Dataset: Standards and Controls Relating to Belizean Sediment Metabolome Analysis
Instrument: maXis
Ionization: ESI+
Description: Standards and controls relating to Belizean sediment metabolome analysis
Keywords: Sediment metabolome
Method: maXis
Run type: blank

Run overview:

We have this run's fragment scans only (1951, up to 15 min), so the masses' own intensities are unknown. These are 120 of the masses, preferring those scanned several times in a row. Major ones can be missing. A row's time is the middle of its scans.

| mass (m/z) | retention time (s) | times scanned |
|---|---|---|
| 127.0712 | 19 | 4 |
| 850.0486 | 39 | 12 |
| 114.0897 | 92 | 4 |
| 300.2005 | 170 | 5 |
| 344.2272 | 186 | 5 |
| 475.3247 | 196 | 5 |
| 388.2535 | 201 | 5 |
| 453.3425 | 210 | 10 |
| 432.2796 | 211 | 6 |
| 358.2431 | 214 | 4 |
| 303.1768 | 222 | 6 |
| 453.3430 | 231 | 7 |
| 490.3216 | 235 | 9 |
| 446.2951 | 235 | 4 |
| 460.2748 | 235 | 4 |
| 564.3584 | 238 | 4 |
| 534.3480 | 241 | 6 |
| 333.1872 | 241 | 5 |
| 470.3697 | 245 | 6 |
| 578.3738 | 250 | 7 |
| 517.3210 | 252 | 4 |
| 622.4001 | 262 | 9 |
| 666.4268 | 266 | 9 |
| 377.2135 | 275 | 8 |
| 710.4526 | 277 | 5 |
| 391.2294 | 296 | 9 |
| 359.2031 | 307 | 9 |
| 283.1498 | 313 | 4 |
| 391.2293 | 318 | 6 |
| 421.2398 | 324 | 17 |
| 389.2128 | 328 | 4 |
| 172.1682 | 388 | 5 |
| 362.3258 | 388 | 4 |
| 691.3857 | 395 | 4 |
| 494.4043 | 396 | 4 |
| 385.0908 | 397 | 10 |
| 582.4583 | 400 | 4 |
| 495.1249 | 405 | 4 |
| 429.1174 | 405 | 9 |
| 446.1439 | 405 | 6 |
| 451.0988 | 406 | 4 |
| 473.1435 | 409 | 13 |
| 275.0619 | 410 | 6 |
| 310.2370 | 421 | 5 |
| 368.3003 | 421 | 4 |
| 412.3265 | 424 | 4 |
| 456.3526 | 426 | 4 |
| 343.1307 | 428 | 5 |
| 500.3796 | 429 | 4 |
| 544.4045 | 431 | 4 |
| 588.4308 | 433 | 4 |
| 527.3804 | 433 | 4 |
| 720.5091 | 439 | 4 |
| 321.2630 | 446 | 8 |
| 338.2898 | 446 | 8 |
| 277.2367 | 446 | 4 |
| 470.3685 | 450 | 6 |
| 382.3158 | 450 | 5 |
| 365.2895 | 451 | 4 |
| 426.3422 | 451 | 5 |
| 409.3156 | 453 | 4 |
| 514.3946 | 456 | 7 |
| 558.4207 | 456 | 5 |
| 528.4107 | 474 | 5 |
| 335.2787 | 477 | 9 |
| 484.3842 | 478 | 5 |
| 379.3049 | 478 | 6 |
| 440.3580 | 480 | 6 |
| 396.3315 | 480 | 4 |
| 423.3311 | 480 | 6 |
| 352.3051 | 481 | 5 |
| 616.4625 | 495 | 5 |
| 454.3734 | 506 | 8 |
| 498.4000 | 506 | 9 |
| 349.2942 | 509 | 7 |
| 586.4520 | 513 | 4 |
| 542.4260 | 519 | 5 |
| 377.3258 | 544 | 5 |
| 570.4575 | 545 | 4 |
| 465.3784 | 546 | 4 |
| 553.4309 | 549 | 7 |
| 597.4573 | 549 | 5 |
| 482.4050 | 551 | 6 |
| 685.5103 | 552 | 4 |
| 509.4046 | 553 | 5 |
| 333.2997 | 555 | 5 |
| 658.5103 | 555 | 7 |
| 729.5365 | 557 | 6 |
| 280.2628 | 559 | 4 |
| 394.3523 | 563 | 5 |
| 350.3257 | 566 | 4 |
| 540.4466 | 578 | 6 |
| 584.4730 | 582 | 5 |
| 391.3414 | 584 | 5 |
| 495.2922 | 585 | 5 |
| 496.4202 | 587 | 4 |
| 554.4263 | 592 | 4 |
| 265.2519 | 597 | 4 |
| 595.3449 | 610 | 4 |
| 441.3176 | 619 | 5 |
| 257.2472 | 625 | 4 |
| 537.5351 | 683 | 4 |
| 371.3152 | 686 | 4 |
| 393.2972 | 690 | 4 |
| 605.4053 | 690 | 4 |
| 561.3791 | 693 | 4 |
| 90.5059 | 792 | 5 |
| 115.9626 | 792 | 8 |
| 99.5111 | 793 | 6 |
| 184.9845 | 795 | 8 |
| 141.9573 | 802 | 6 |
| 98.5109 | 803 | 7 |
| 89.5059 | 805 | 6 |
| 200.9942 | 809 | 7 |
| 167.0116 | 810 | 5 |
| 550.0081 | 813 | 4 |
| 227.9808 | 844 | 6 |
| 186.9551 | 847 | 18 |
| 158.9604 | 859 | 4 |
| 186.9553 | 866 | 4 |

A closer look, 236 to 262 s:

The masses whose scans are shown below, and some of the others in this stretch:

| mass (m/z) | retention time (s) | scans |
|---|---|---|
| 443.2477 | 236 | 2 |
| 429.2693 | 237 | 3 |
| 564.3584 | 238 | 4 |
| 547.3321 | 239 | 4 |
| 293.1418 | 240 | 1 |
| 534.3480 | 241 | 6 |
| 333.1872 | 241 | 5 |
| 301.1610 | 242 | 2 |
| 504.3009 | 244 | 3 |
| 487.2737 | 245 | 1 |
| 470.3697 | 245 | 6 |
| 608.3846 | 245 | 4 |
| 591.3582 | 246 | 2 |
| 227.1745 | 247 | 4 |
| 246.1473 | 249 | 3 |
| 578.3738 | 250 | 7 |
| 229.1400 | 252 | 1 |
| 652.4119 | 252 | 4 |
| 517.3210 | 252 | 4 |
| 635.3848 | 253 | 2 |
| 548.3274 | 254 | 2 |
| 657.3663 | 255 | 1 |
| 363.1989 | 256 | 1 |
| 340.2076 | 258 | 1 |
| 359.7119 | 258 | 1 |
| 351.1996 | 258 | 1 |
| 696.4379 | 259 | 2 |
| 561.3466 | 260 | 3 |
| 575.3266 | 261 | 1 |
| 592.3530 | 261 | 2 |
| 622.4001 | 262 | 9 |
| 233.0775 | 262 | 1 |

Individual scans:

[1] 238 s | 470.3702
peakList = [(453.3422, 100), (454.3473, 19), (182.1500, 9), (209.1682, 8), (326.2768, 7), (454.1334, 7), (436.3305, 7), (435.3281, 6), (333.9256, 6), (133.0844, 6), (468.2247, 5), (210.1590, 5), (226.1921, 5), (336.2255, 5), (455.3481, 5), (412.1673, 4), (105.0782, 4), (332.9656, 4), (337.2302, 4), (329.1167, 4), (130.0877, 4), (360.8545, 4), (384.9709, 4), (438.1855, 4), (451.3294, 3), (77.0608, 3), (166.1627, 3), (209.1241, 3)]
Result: Tentatively O=C1CCCCC(=O)NCCCCCCNC(=O)CCCCC(=O)NCCCCCCN1 (C24H44N4O4, [M+NH4]+). This scan alone may not settle the call. (p = 0.51).
Annotated peaks: 210.1590 C11H20N3O+; 326.2768 C18H36N3O2+; 435.3281 C24H43N4O3+ (H2O + NH3 lost); 453.3422 C24H45N4O4+ (NH3 lost)
Possible structures for C24H44N4O4 [M+NH4]+ (probability): 0.51 O=C1CCCCC(=O)NCCCCCCNC(=O)CCCCC(=O)NCCCCCCN1; 0.49 other

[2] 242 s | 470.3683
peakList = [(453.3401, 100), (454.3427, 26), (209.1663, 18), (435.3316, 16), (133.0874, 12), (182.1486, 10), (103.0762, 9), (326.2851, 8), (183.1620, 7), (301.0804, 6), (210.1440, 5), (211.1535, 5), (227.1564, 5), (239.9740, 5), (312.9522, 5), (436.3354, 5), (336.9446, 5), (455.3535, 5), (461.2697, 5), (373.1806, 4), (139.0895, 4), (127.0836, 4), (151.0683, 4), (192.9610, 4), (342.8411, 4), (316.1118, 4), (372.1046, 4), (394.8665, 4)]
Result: Tentatively O=C1CCCCC(=O)NCCCCCCNC(=O)CCCCC(=O)NCCCCCCN1 (C24H44N4O4, [M+NH4]+). This scan alone may not settle the call. (p = 0.60).
Annotated peaks: 210.1440 C7H20N3O4+; 211.1535 C10H19N4O+; 435.3316 C24H43N4O3+ (H2O + NH3 lost); 453.3401 C24H45N4O4+ (NH3 lost)
Possible structures for C24H44N4O4 [M+NH4]+ (probability): 0.60 O=C1CCCCC(=O)NCCCCCCNC(=O)CCCCC(=O)NCCCCCCN1; 0.40 other

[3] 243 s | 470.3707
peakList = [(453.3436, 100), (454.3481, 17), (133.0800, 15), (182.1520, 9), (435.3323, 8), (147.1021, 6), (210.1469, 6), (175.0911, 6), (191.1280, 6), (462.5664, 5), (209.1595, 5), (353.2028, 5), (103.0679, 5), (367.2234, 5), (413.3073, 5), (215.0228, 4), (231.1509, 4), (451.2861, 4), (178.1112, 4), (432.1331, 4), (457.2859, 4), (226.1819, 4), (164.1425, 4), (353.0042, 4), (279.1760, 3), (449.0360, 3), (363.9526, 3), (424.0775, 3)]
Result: Best ion formula, uncertain: C24H48N5O4+. This scan alone may not settle the call.

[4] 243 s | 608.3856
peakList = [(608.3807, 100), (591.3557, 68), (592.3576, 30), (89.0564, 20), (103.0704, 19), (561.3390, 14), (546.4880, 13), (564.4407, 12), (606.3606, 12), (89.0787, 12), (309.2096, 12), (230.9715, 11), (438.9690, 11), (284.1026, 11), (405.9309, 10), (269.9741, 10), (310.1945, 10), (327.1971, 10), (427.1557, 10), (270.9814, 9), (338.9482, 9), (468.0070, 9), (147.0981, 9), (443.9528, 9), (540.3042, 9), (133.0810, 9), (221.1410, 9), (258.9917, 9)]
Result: Best ion formula, uncertain: C26H58NO14+. This scan alone may not settle the call.

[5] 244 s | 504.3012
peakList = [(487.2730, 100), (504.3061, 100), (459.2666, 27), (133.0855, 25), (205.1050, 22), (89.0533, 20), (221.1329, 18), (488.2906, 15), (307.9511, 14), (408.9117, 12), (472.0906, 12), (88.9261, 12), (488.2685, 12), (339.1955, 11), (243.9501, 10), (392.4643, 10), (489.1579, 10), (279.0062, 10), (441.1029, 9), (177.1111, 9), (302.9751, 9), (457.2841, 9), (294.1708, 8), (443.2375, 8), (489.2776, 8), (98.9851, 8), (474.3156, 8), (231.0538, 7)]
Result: Neutral losses: NH3 to 487.2730. Low-mass fragments fit 133.0855 C6H13O3+.

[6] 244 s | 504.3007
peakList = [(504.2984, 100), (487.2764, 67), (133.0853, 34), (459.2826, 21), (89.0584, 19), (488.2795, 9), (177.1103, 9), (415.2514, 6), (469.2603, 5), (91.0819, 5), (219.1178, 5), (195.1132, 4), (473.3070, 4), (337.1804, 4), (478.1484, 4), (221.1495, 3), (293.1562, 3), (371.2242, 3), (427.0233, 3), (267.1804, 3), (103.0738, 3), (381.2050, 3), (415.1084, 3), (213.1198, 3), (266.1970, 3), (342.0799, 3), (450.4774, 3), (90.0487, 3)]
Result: Low-mass fragments fit 133.0853 C6H13O3+, 89.0584 C4H9O2+.

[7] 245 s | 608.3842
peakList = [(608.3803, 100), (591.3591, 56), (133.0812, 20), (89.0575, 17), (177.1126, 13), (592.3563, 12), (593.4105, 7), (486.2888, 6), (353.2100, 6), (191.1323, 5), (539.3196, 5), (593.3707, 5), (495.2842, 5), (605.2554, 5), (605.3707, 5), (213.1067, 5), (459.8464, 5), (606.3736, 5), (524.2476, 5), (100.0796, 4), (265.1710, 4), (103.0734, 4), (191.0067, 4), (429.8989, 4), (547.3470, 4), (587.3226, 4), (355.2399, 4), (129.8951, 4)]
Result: Best ion formula, uncertain: C26H58NO14+.

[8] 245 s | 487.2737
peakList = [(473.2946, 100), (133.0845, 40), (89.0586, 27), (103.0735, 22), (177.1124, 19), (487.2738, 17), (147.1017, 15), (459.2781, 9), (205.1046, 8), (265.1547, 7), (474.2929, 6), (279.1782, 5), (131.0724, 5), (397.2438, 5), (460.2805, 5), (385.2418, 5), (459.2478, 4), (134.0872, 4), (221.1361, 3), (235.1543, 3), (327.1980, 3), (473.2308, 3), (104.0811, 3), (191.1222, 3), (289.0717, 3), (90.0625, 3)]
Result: Best ion formula, uncertain: C21H43O12+. Some main peaks are unassigned, so the spectrum may be mixed.

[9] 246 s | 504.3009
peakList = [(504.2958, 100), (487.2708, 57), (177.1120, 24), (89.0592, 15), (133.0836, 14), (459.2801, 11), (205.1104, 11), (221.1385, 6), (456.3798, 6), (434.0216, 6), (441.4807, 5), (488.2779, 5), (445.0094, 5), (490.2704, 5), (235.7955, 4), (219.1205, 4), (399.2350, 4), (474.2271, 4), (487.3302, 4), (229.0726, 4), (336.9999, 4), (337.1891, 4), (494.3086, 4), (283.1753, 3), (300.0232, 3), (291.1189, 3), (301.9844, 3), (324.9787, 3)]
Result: Neutral losses: NH3 to 487.2708. Low-mass fragments fit 89.0592 C4H9O2+.

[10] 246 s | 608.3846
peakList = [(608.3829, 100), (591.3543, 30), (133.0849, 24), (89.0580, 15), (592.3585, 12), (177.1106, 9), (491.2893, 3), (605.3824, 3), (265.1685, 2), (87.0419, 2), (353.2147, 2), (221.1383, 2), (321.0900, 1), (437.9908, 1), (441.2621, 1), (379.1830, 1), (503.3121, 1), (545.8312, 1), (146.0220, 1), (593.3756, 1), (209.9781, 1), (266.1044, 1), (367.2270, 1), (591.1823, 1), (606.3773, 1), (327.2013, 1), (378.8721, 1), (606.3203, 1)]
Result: Likely HO-PEG13-OH, OCCOCCOCCOCCOCCOCCOCCOCCOCCOCCOCCOCCOCCO (C26H54O14, [M+NH4]+). This scan alone may not settle the call. (p = 0.80).
Annotated peaks: 133.0849 C6H13O3+; 591.3543 C26H55O14+ (NH3 lost)
Possible structures for C26H54O14 [M+NH4]+ (probability): 0.80 HO-PEG13-OH, OCCOCCOCCOCCOCCOCCOCCOCCOCCOCCOCCOCCOCCO; 0.20 other

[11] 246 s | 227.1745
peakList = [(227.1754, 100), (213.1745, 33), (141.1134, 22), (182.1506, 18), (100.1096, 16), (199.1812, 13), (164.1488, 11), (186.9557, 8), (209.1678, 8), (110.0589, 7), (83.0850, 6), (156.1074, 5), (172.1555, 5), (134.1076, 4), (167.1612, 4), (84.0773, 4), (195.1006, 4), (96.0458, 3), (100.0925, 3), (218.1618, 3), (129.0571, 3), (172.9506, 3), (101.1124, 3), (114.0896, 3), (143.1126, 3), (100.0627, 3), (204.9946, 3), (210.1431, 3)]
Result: Low-mass fragments fit 83.0850 C6H11+.

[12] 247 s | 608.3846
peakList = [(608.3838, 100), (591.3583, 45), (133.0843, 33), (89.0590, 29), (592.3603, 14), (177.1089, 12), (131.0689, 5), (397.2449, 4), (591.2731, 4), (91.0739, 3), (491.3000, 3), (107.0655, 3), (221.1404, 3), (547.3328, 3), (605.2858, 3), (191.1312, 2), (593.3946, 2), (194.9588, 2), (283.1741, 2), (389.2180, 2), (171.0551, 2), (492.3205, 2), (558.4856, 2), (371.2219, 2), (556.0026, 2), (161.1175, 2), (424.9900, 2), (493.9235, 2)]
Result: Composition C26H58NO14+; not identified further. This scan alone may not settle the call.

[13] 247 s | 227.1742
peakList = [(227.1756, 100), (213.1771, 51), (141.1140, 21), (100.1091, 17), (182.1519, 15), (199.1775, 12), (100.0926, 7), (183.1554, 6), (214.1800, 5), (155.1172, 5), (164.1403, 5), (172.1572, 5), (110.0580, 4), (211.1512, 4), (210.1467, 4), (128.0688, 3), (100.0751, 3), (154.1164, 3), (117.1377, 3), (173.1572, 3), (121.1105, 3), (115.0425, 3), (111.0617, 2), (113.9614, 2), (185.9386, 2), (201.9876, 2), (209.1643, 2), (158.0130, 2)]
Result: Neutral losses: CO to 199.1775, CH3NO to 182.1519. Low-mass fragments fit 155.1172 C8H15N2O+, 117.1377 C6H17N2+, 100.0751 C5H10NO+.

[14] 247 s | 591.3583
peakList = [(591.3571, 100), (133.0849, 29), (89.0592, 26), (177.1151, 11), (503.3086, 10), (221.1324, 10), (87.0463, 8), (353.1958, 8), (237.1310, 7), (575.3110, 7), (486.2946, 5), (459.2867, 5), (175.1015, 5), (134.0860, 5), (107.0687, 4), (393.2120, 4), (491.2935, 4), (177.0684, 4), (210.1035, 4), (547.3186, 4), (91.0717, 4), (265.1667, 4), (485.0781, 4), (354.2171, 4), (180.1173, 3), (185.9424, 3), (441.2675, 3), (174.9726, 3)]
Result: Appears at about the same time as scan 10, and the two masses fit one molecule, C26H54O14, as [M+NH4]+ there and [M+H]+ here. Likely HO-PEG13-OH, OCCOCCOCCOCCOCCOCCOCCOCCOCCOCCOCCOCCOCCO (C26H54O14, [M+H]+).

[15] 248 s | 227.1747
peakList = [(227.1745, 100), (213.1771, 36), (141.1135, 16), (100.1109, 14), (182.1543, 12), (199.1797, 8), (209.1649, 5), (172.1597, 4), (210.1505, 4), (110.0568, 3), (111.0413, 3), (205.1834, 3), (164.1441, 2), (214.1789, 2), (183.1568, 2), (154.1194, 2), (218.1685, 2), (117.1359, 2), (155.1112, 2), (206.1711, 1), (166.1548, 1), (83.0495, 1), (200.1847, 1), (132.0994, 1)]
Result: Neutral losses: CO to 199.1797. Low-mass fragments fit 100.1109 C6H14N+.

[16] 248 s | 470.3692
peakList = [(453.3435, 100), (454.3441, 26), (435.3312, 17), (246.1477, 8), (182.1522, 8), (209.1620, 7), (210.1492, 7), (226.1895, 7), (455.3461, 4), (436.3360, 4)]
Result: Composition C24H48N5O4+; not identified further.

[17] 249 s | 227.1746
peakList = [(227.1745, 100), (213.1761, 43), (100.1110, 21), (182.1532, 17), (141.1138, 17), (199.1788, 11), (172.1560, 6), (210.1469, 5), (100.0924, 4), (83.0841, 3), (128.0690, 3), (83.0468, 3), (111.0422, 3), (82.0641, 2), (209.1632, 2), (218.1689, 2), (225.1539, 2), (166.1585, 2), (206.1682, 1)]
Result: Composition C12H23N2O2+; not identified further. (p = 0.99).
Annotated peaks: 82.0641 C5H8N+; 83.0841 C6H11+; 100.1110 C6H14N+; 128.0690 C6H10NO2+ (C6H13N lost); 182.1532 C11H20NO+ (CH3NO lost); 199.1788 C11H23N2O+ (CO lost); 209.1632 C12H21N2O+ (H2O lost); 210.1469 C12H20NO2+ (NH3 lost); 227.1745 precursor

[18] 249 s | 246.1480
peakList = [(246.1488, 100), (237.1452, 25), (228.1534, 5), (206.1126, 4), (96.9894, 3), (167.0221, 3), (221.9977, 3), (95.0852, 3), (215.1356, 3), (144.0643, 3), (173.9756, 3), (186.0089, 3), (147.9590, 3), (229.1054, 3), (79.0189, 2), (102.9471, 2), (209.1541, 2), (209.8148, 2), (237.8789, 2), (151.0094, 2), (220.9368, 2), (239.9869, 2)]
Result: Low-mass fragments fit 95.0852 C7H11+.

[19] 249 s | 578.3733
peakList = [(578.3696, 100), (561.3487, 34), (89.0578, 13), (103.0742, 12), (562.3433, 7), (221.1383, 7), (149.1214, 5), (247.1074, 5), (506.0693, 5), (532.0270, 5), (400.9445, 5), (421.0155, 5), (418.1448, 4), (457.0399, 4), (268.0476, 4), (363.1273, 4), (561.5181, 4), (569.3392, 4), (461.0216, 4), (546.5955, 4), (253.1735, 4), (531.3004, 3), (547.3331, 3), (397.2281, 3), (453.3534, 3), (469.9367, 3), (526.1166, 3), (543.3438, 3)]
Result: Composition C25H56NO13+; not identified further. This scan alone may not settle the call.

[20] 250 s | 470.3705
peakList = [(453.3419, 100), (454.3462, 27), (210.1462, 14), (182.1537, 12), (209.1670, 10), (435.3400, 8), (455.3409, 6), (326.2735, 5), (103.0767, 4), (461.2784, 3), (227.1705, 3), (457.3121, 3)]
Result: Tentatively O=C1CCCCC(=O)NCCCCCCNC(=O)CCCCC(=O)NCCCCCCN1 (C24H44N4O4, [M+NH4]+). This scan alone may not settle the call. (p = 0.62).
Annotated peaks: 210.1462 C10H18N4O+•; 453.3419 C24H45N4O4+ (NH3 lost)
Possible structures for C24H44N4O4 [M+NH4]+ (probability): 0.62 O=C1CCCCC(=O)NCCCCCCNC(=O)CCCCC(=O)NCCCCCCN1; 0.38 other

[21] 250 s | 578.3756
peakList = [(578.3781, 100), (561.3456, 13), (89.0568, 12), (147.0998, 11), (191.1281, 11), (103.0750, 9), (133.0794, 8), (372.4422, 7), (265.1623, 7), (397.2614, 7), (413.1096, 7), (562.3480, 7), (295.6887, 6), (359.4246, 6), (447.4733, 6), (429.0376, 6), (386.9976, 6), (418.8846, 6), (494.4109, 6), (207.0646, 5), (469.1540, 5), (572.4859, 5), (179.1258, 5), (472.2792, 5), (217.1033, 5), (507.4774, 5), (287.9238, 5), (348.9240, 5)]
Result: Neutral losses: NH3 to 561.3456. Low-mass fragments fit 103.0750 C5H11O2+.

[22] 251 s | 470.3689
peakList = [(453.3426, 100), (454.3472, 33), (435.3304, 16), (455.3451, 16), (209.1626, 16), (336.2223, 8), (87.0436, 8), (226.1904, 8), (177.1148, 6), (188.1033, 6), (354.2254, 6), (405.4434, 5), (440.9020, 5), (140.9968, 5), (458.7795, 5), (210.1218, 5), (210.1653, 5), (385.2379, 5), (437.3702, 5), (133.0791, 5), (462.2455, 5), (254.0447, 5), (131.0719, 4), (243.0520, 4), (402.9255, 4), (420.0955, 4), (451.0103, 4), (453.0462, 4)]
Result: Composition C24H48N5O4+; not identified further. This scan alone may not settle the call.

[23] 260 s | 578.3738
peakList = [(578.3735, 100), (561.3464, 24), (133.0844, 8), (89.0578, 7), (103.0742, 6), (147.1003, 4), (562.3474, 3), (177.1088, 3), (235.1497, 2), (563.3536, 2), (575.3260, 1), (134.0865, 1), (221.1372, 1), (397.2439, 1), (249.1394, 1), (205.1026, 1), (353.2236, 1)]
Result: Tentatively COCCOCCOCCOCCOCCOCCOCCOCCOCCOCCOCCOCCO (C25H52O13, [M+NH4]+). (p = 0.52).
Annotated peaks: 103.0742 C5H11O2+; 133.0844 C6H13O3+; 147.1003 C7H15O3+; 221.1372 C10H21O5+; 561.3464 C25H53O13+ (NH3 lost); 578.3735 precursor
Possible structures for C25H52O13 [M+NH4]+ (probability): 0.52 COCCOCCOCCOCCOCCOCCOCCOCCOCCOCCOCCOCCO; 0.48 other

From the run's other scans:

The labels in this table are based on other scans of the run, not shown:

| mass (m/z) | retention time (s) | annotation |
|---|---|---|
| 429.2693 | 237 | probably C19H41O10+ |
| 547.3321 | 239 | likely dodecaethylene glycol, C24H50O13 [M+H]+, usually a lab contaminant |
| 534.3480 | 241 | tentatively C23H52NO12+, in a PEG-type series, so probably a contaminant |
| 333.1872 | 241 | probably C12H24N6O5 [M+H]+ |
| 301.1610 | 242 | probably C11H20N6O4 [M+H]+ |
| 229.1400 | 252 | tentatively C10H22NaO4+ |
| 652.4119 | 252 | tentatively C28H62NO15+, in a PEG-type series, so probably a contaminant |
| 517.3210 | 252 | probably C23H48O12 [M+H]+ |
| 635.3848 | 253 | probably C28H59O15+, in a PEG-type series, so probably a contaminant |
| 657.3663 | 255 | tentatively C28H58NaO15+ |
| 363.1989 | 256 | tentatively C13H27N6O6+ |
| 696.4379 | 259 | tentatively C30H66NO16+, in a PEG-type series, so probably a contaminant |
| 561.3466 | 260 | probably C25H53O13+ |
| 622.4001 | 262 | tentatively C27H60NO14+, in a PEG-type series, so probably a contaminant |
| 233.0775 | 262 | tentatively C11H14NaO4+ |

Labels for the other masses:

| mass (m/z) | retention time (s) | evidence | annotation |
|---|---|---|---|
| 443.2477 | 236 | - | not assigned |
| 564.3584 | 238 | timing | probably [M+NH4]+ of the molecule that gives 547.3321 (likely dodecaethylene glycol), usually a lab contaminant |
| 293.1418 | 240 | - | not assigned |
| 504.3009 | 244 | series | probably an ethoxylated polymer, in a series 44.026 Da apart in neutral mass |
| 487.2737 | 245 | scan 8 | tentatively C21H43O12+ (the spectrum may be mixed) |
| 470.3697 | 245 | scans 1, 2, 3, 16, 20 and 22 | tentatively O=C1CCCCC(=O)NCCCCCCNC(=O)CCCCC(=O)NCCCCCCN1, C24H44N4O4 [M+NH4]+, usually a lab contaminant |
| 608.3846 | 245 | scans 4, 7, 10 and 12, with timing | probably [M+NH4]+ of the molecule that gives 591.3582 (likely HO-PEG13-OH), usually a lab contaminant |
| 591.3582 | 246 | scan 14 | likely HO-PEG13-OH, C26H54O14 [M+H]+, usually a lab contaminant |
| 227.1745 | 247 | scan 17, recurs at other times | C12H23N2O2+ (perhaps background, or a peak's tail) |
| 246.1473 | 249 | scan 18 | not assigned |
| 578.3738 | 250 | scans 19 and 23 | tentatively COCCOCCOCCOCCOCCOCCOCCOCCOCCOCCOCCOCCO, C25H52O13 [M+NH4]+, usually a lab contaminant |
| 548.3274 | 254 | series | probably an ethoxylated polymer, in a series 44.026 Da apart in neutral mass |
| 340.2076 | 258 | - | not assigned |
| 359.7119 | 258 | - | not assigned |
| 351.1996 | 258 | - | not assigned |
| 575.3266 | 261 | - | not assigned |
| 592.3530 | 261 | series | probably an ethoxylated polymer, in a series 44.026 Da apart in neutral mass |

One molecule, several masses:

- At 239 s, 2 masses probably come from one molecule, likely dodecaethylene glycol (C24H50O13), usually a lab contaminant: 547.3321 [M+H]+ and 564.3584 [M+NH4]+.
- At 246 s, 2 masses probably come from one molecule, likely HO-PEG13-OH (C26H54O14), usually a lab contaminant: 591.3582 [M+H]+ and 608.3846 [M+NH4]+.